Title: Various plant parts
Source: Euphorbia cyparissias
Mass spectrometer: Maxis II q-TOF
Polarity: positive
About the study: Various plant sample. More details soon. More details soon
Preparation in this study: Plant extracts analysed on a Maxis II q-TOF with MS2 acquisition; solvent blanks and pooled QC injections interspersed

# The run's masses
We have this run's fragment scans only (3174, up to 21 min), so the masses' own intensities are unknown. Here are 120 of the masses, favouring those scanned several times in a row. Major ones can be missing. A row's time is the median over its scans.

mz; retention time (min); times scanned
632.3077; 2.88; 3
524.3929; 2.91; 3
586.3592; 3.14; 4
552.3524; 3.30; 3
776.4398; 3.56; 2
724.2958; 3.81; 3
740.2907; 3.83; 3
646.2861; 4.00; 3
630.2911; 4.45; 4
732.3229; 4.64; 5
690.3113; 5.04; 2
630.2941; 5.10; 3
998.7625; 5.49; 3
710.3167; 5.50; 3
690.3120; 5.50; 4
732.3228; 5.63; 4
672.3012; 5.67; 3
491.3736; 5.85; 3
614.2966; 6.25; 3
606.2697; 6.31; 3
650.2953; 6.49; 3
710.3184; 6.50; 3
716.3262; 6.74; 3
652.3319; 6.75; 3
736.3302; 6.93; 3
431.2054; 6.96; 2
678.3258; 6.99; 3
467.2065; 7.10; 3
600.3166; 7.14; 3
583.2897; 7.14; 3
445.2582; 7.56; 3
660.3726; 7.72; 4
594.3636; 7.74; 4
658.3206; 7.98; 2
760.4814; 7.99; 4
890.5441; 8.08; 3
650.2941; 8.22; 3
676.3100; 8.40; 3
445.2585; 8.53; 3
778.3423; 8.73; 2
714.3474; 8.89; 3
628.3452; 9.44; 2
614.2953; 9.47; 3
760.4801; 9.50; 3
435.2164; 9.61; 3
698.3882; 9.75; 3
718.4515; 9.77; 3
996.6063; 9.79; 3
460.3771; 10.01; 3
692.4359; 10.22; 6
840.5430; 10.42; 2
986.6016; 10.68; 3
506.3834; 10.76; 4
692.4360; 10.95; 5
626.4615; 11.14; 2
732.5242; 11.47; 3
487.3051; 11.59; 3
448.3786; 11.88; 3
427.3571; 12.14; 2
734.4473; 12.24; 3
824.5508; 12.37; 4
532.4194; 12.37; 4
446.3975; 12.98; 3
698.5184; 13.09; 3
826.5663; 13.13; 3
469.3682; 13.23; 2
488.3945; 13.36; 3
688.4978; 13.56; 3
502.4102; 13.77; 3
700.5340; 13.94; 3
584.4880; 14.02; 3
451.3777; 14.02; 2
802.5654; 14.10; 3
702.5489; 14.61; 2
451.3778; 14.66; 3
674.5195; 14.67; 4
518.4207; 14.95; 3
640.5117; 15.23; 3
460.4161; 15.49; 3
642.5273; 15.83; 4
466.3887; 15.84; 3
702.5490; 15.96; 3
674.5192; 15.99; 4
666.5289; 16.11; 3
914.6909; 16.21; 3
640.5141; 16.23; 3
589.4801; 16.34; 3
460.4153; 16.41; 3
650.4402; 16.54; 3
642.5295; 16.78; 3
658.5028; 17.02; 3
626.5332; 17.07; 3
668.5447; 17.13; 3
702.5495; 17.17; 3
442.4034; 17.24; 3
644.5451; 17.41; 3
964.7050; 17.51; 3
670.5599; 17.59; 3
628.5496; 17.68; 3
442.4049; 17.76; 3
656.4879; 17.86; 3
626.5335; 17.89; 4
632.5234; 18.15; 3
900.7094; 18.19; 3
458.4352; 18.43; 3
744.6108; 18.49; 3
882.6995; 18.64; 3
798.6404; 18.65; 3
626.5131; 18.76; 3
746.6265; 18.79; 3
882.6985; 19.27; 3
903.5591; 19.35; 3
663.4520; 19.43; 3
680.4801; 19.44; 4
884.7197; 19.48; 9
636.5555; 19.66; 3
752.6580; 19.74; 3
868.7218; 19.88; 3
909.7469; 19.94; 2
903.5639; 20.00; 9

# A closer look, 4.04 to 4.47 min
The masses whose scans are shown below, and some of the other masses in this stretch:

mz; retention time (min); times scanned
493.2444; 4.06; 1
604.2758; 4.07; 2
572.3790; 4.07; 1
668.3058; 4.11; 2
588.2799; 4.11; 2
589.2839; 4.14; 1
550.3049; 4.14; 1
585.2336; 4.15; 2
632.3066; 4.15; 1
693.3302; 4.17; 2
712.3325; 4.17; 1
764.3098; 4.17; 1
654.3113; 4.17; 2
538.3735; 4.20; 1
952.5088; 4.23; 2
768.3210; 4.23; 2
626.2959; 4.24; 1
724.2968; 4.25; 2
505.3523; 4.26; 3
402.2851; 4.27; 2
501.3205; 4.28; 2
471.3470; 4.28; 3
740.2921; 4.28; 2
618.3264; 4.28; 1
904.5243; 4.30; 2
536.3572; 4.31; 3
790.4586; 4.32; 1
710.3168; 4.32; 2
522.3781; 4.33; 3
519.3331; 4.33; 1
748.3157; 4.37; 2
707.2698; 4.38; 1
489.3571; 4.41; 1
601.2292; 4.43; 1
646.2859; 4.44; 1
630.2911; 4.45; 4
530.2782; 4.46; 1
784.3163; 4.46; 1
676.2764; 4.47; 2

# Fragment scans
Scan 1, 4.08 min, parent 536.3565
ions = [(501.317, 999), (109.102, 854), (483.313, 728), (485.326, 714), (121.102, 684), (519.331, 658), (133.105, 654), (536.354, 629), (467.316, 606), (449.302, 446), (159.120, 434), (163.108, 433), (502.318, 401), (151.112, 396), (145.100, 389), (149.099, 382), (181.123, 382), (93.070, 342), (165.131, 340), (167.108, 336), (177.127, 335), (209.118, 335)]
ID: Tentative composition C30H50NO7+. Confidence 0.57.
Annotated peaks: 536.354 C30H50NO7+ precursor | 519.331 C30H47O7+ | 502.318 C29H44NO6+ | 501.317 C30H45O6+ | 483.313 C30H43O5+ | 209.118 C12H17O3+ | 181.123 C11H17O2+ | 177.127 C12H17O+ | 167.108 C10H15O2+ | 151.112 C10H15O+ | 145.100 C11H13+ | 109.102 C8H13+ | 93.070 C7H9+

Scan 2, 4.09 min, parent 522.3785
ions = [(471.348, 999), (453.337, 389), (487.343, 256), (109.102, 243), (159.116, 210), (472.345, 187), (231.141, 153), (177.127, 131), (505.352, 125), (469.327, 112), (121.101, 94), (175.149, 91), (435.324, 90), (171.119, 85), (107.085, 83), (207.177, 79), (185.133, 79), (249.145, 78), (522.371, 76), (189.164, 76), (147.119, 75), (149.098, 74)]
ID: C30H52NO6+; most likely C30H48O6 as [M+NH4]+. No structure assigned.

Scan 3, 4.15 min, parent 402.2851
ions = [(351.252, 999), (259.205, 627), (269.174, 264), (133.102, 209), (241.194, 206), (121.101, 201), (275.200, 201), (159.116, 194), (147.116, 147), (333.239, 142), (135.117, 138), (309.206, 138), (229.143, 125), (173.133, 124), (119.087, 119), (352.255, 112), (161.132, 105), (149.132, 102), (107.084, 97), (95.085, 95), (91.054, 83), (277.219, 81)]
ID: C21H40NO6+; most likely C21H36O6 as [M+NH4]+. No structure assigned. Confidence 0.98.
Annotated peaks: 309.206 C18H29O4+ | 277.219 C18H29O2+ | 275.200 C18H27O2+ | 269.174 C15H25O4+ | 259.205 C18H27O+ | 241.194 C18H25+ | 229.143 C12H21O4+ | 173.133 C13H17+ | 161.132 C12H17+ | 159.116 C12H15+ | 149.132 C11H17+ | 147.116 C11H15+ | 135.117 C10H15+ | 119.087 C9H11+ | 107.084 C8H11+ | 95.085 C7H11+ | 91.054 C7H7+

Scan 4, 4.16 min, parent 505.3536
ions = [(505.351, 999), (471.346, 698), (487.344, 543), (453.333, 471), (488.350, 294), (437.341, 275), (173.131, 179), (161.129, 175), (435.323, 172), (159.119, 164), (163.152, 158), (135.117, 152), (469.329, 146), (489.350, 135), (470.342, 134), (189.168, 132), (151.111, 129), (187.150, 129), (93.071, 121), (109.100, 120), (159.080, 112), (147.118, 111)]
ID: Tentative composition C30H49O6+. Confidence 0.66.
Annotated peaks: 505.351 C30H49O6+ precursor | 487.344 C30H47O5+ | 469.329 C30H45O4+ | 187.150 C14H19+ | 173.131 C13H17+ | 159.080 C11H11O+ | 151.111 C10H15O+ | 147.118 C11H15+ | 135.117 C10H15+ | 109.100 C8H13+ | 93.071 C7H9+

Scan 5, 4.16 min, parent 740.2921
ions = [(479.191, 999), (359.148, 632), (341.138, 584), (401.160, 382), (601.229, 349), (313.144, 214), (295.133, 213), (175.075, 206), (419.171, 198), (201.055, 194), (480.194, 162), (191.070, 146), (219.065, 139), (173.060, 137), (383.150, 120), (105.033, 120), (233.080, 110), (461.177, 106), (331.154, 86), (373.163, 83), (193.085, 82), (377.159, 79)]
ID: Formula C38H42O14, ion [M+NH4]+. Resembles Kansuinine B (C=C1C(OC(=O)c2ccccc2)C(O)C(=O)C(C)(C)C2OC2C(C)C(=O)C2(OC(C)=O)C(C1OC(=O)c1ccccc1)C(OC(C)=O)C(C)(O)C2O) but not peak for peak; possibly an isomer. (Organic acids and derivatives / Carboxylic acids and derivatives).
Annotated peaks: 479.191 C24H31O10+ | 359.148 C20H23O6+ | 341.138 C20H21O5+ | 313.144 C19H21O4+ | 295.133 C19H19O3+ | 219.065 C12H11O4+ | 201.055 C12H9O3+ | 191.070 C11H11O3+ | 175.075 C11H11O2+ | 105.033 C7H5O+

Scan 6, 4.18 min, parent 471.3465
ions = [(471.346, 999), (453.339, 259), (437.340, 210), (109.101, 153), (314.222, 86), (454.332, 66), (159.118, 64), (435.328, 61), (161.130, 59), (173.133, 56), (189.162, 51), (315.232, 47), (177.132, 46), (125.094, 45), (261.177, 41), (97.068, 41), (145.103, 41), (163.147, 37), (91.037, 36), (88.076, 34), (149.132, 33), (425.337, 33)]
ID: Composition C30H47O4+; not identified further. Confidence 0.97.
Annotated peaks: 471.346 C30H47O4+ precursor | 453.339 C30H45O3+ | 435.328 C30H43O2+ | 425.337 C29H45O2+ | 315.232 C21H31O2+ | 189.162 C14H21+ | 173.133 C13H17+ | 163.147 C12H19+ | 159.118 C12H15+ | 149.132 C11H17+ | 125.094 C8H13O+ | 109.101 C8H13+ | 91.037 C3H7O3+

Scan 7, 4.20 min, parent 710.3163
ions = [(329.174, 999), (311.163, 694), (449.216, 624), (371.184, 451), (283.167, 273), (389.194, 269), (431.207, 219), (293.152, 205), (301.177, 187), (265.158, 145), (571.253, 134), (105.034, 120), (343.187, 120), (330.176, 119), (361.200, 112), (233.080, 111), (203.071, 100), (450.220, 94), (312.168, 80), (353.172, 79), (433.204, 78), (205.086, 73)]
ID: C38H48NO12+; most likely C38H44O12 as [M+NH4]+. No structure assigned. Confidence 0.99.
Annotated peaks: 571.253 C31H39O10+ | 449.216 C24H33O8+ | 389.194 C22H29O6+ | 371.184 C22H27O5+ | 361.200 C21H29O5+ | 353.172 C22H25O4+ | 343.187 C21H27O4+ | 329.174 C20H25O4+ | 311.163 C20H23O3+ | 301.177 C19H25O3+ | 293.152 C20H21O2+ | 283.167 C19H23O2+ | 265.158 C19H21O+ | 233.080 C13H13O4+ | 205.086 C12H13O3+ | 203.071 C12H11O3+ | 105.034 C7H5O+

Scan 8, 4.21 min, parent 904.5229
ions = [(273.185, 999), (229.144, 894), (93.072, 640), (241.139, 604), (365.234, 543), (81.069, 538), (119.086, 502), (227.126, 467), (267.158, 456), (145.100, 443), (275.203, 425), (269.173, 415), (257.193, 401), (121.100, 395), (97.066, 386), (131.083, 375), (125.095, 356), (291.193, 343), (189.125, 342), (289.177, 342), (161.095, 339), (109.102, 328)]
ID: Fragments with one fitting formula: 109.102 C8H13+, 93.072 C7H9+.

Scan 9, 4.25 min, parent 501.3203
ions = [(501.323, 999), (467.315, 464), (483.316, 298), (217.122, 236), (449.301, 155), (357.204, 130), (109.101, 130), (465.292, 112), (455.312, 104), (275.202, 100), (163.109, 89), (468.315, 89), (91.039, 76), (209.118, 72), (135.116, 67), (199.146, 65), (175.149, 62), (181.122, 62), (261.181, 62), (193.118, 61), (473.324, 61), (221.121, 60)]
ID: Tentative composition C30H45O6+. Confidence 0.59.
Annotated peaks: 501.323 C30H45O6+ precursor | 473.324 C29H45O5+ | 455.312 C29H43O4+ | 357.204 C22H29O4+ | 275.202 C18H27O2+ | 217.122 C14H17O2+ | 209.118 C12H17O3+ | 199.146 C15H19+ | 181.122 C11H17O2+ | 175.149 C13H19+ | 135.116 C10H15+ | 109.101 C8H13+ | 91.039 C3H7O3+
Ranked candidates for C30H44O6 [M+H]+: CC(C)(C=CCC1C(=O)OC2CC3(C)C4=CC(=O)C5C(C)(C)C(O)CCC5(C)C4CCC3(C)C21)OO: 0.17 | none of these: 0.83

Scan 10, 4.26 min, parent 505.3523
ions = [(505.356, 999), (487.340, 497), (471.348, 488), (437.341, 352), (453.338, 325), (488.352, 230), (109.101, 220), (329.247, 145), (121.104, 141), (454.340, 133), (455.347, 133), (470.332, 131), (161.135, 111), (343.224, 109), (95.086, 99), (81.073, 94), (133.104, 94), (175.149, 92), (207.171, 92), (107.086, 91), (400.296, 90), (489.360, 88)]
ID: Tentative composition C30H49O6+.

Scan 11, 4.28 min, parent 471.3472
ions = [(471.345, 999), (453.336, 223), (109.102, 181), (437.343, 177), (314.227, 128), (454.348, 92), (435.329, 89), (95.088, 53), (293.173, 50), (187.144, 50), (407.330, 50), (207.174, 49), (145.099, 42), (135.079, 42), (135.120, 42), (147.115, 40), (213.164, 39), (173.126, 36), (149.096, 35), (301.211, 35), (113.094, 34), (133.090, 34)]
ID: Composition C30H47O4+; not identified further. Confidence 0.97.
Annotated peaks: 471.345 C30H47O4+ precursor | 453.336 C30H45O3+ | 435.329 C30H43O2+ | 407.330 C29H43O+ | 293.173 C17H25O4+ | 213.164 C16H21+ | 207.174 C14H23O+ | 149.096 C10H13O+ | 147.115 C11H15+ | 135.079 C9H11O+ | 113.094 C7H13O+ | 109.102 C8H13+

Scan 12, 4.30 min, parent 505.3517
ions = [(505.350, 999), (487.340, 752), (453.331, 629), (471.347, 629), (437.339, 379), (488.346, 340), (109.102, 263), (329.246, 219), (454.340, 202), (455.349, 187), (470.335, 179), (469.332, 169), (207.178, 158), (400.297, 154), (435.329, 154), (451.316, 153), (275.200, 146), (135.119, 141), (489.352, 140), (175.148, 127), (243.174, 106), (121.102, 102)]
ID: Tentative composition C30H49O6+. Confidence 0.66.
Annotated peaks: 505.350 C30H49O6+ precursor | 487.340 C30H47O5+ | 469.332 C30H45O4+ | 451.316 C30H43O3+ | 329.246 C22H33O2+ | 275.200 C18H27O2+ | 243.174 C17H23O+ | 175.148 C13H19+ | 109.102 C8H13+

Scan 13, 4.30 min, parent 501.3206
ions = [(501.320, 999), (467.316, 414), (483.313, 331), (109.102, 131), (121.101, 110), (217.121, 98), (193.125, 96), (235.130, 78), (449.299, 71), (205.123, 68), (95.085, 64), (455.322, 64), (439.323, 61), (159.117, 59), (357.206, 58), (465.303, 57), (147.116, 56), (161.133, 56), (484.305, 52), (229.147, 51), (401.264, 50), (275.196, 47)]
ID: Tentative composition C30H45O6+. Confidence 0.79.
Annotated peaks: 501.320 C30H45O6+ precursor | 483.313 C30H43O5+ | 465.303 C30H41O4+ | 439.323 C29H43O3+ | 401.264 C25H37O4+ | 357.206 C22H29O4+ | 235.130 C14H19O3+ | 217.121 C14H17O2+ | 205.123 C13H17O2+ | 161.133 C12H17+ | 159.117 C12H15+ | 147.116 C11H15+ | 109.102 C8H13+ | 95.085 C7H11+

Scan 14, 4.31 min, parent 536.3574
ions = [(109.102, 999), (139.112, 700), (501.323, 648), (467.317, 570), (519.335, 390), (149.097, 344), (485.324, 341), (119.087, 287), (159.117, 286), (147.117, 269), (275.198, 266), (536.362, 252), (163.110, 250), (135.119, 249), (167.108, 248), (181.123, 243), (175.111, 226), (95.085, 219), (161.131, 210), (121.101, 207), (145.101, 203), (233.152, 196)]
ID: C30H50NO7+; most likely C30H46O7 as [M+NH4]+. No structure assigned. Confidence 0.96.
Annotated peaks: 536.362 C30H50NO7+ precursor | 519.335 C30H47O7+ | 501.323 C30H45O6+ | 275.198 C18H27O2+ | 233.152 C15H21O2+ | 181.123 C11H17O2+ | 175.111 C12H15O+ | 163.110 C11H15O+ | 161.131 C12H17+ | 159.117 C12H15+ | 149.097 C10H13O+ | 147.117 C11H15+ | 145.101 C11H13+ | 139.112 C9H15O+ | 119.087 C9H11+ | 109.102 C8H13+ | 95.085 C7H11+

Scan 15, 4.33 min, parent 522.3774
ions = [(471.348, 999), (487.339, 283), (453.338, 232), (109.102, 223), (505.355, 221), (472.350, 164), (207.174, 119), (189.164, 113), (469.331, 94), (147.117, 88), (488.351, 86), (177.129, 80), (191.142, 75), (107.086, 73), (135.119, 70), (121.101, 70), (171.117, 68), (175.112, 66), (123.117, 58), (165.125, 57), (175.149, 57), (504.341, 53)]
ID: C30H52NO6+; most likely C30H48O6 as [M+NH4]+. No structure assigned.

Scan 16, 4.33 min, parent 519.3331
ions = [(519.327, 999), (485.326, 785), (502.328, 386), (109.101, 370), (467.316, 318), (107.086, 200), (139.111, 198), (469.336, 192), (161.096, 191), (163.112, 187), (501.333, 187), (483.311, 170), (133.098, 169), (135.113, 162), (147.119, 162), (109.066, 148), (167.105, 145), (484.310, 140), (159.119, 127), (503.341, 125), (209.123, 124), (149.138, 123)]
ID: Composition C30H47O7+; not identified further. Another ion of the same compound would help confirm this.

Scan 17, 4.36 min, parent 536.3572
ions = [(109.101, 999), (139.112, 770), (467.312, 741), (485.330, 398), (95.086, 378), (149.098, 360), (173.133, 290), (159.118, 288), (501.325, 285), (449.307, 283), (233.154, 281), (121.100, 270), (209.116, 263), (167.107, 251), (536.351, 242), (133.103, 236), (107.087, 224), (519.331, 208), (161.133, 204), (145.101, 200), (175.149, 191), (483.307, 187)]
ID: C30H50NO7+; most likely C30H46O7 as [M+NH4]+. No structure assigned. Confidence 0.95.
Annotated peaks: 536.351 C30H50NO7+ precursor | 519.331 C30H47O7+ | 501.325 C30H45O6+ | 483.307 C30H43O5+ | 233.154 C15H21O2+ | 209.116 C12H17O3+ | 175.149 C13H19+ | 173.133 C13H17+ | 167.107 C10H15O2+ | 161.133 C12H17+ | 159.118 C12H15+ | 145.101 C11H13+ | 139.112 C9H15O+ | 109.101 C8H13+ | 107.087 C8H11+ | 95.086 C7H11+

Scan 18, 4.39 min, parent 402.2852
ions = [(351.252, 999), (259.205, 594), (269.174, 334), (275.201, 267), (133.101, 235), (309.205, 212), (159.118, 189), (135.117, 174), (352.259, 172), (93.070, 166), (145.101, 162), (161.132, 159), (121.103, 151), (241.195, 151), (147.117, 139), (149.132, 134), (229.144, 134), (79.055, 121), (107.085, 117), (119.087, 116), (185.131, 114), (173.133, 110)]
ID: C21H40NO6+; most likely C21H36O6 as [M+NH4]+. No structure assigned. Confidence 0.98.
Annotated peaks: 309.205 C18H29O4+ | 275.201 C18H27O2+ | 269.174 C15H25O4+ | 259.205 C18H27O+ | 241.195 C18H25+ | 229.144 C12H21O4+ | 185.131 C14H17+ | 173.133 C13H17+ | 161.132 C12H17+ | 159.118 C12H15+ | 149.132 C11H17+ | 147.117 C11H15+ | 145.101 C11H13+ | 135.117 C10H15+ | 119.087 C9H11+ | 107.085 C8H11+ | 93.070 C7H9+ | 79.055 C6H7+

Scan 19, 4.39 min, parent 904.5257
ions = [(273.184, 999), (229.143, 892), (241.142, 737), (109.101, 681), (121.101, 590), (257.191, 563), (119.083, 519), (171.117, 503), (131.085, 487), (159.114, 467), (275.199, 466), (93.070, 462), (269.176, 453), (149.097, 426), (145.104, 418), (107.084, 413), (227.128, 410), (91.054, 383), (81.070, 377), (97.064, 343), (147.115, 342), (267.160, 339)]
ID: Unknown.

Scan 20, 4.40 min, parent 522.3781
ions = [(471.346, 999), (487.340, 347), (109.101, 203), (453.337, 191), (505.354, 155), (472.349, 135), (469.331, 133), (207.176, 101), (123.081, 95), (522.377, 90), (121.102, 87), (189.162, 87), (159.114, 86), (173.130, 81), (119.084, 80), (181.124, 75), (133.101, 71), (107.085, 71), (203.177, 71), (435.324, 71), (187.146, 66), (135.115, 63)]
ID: C30H52NO6+; most likely C30H48O6 as [M+NH4]+. No structure assigned.

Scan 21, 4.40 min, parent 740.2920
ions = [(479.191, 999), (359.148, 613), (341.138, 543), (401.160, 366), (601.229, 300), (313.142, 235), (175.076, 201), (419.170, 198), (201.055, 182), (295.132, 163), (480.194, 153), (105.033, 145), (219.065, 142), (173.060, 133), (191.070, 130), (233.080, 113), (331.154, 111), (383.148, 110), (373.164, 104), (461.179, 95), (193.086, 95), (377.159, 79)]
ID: Formula C38H42O14, ion [M+NH4]+. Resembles Kansuinine B (C=C1C(OC(=O)c2ccccc2)C(O)C(=O)C(C)(C)C2OC2C(C)C(=O)C2(OC(C)=O)C(C1OC(=O)c1ccccc1)C(OC(C)=O)C(C)(O)C2O) but not peak for peak; possibly an isomer. Belongs to Organic acids and derivatives / Carboxylic acids and derivatives.
Annotated peaks: 479.191 C24H31O10+ | 359.148 C20H23O6+ | 341.138 C20H21O5+ | 313.142 C19H21O4+ | 295.132 C19H19O3+ | 219.065 C12H11O4+ | 201.055 C12H9O3+ | 191.070 C11H11O3+ | 175.076 C11H11O2+ | 105.033 C7H5O+

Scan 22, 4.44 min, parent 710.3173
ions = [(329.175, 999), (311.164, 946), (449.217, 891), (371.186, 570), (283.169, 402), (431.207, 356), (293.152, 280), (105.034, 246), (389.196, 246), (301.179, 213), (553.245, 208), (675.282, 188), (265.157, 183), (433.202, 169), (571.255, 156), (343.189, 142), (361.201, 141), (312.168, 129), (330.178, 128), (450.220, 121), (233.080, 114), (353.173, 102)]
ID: C38H48NO12+; most likely C38H44O12 as [M+NH4]+. No structure assigned. Confidence 0.99.
Annotated peaks: 675.282 C38H43O11+ | 571.255 C31H39O10+ | 553.245 C31H37O9+ | 449.217 C24H33O8+ | 389.196 C22H29O6+ | 371.186 C22H27O5+ | 361.201 C21H29O5+ | 353.173 C22H25O4+ | 343.189 C21H27O4+ | 329.175 C20H25O4+ | 311.164 C20H23O3+ | 301.179 C19H25O3+ | 293.152 C20H21O2+ | 283.169 C19H23O2+ | 265.157 C19H21O+ | 233.080 C13H13O4+ | 105.034 C7H5O+

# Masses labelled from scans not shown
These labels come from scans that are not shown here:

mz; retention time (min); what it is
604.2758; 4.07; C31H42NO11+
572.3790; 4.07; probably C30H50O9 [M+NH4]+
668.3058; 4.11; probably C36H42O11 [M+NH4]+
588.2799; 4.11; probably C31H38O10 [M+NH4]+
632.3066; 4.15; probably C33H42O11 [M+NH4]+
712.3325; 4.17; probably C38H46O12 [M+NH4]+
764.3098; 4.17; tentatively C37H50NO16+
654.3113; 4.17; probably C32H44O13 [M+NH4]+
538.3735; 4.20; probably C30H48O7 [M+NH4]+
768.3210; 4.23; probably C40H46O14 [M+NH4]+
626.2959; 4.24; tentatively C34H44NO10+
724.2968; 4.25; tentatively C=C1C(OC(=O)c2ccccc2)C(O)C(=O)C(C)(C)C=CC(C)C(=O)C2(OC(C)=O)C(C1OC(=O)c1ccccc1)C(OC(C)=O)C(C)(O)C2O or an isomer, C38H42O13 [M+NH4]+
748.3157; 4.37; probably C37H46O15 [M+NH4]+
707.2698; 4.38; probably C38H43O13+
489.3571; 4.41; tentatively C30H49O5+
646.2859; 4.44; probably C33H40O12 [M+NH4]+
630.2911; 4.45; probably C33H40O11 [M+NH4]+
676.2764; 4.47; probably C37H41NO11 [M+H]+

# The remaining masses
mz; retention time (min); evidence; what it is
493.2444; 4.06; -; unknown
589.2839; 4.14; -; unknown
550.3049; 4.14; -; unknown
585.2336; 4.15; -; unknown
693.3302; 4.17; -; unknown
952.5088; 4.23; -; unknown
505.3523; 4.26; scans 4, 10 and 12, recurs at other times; tentatively C30H49O6+ (perhaps background, or a peak's tail)
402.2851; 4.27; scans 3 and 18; probably C21H36O6 [M+NH4]+
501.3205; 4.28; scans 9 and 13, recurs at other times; tentatively C30H45O6+ (perhaps background, or a peak's tail)
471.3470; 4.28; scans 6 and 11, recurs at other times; C30H47O4+ (perhaps background, or a peak's tail)
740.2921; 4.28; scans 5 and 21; tentatively Kansuinine B or an isomer, C38H42O14 [M+NH4]+
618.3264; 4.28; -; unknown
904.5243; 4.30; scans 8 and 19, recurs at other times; unknown (perhaps background, or a peak's tail)
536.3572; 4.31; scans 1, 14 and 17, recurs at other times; probably C30H46O7 [M+NH4]+ (perhaps background, or a peak's tail)
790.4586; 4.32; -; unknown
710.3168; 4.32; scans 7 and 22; probably C38H44O12 [M+NH4]+
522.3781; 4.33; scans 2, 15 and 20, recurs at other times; probably C30H48O6 [M+NH4]+ (perhaps background, or a peak's tail)
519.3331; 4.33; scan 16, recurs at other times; probably C30H47O7+ (perhaps background, or a peak's tail)
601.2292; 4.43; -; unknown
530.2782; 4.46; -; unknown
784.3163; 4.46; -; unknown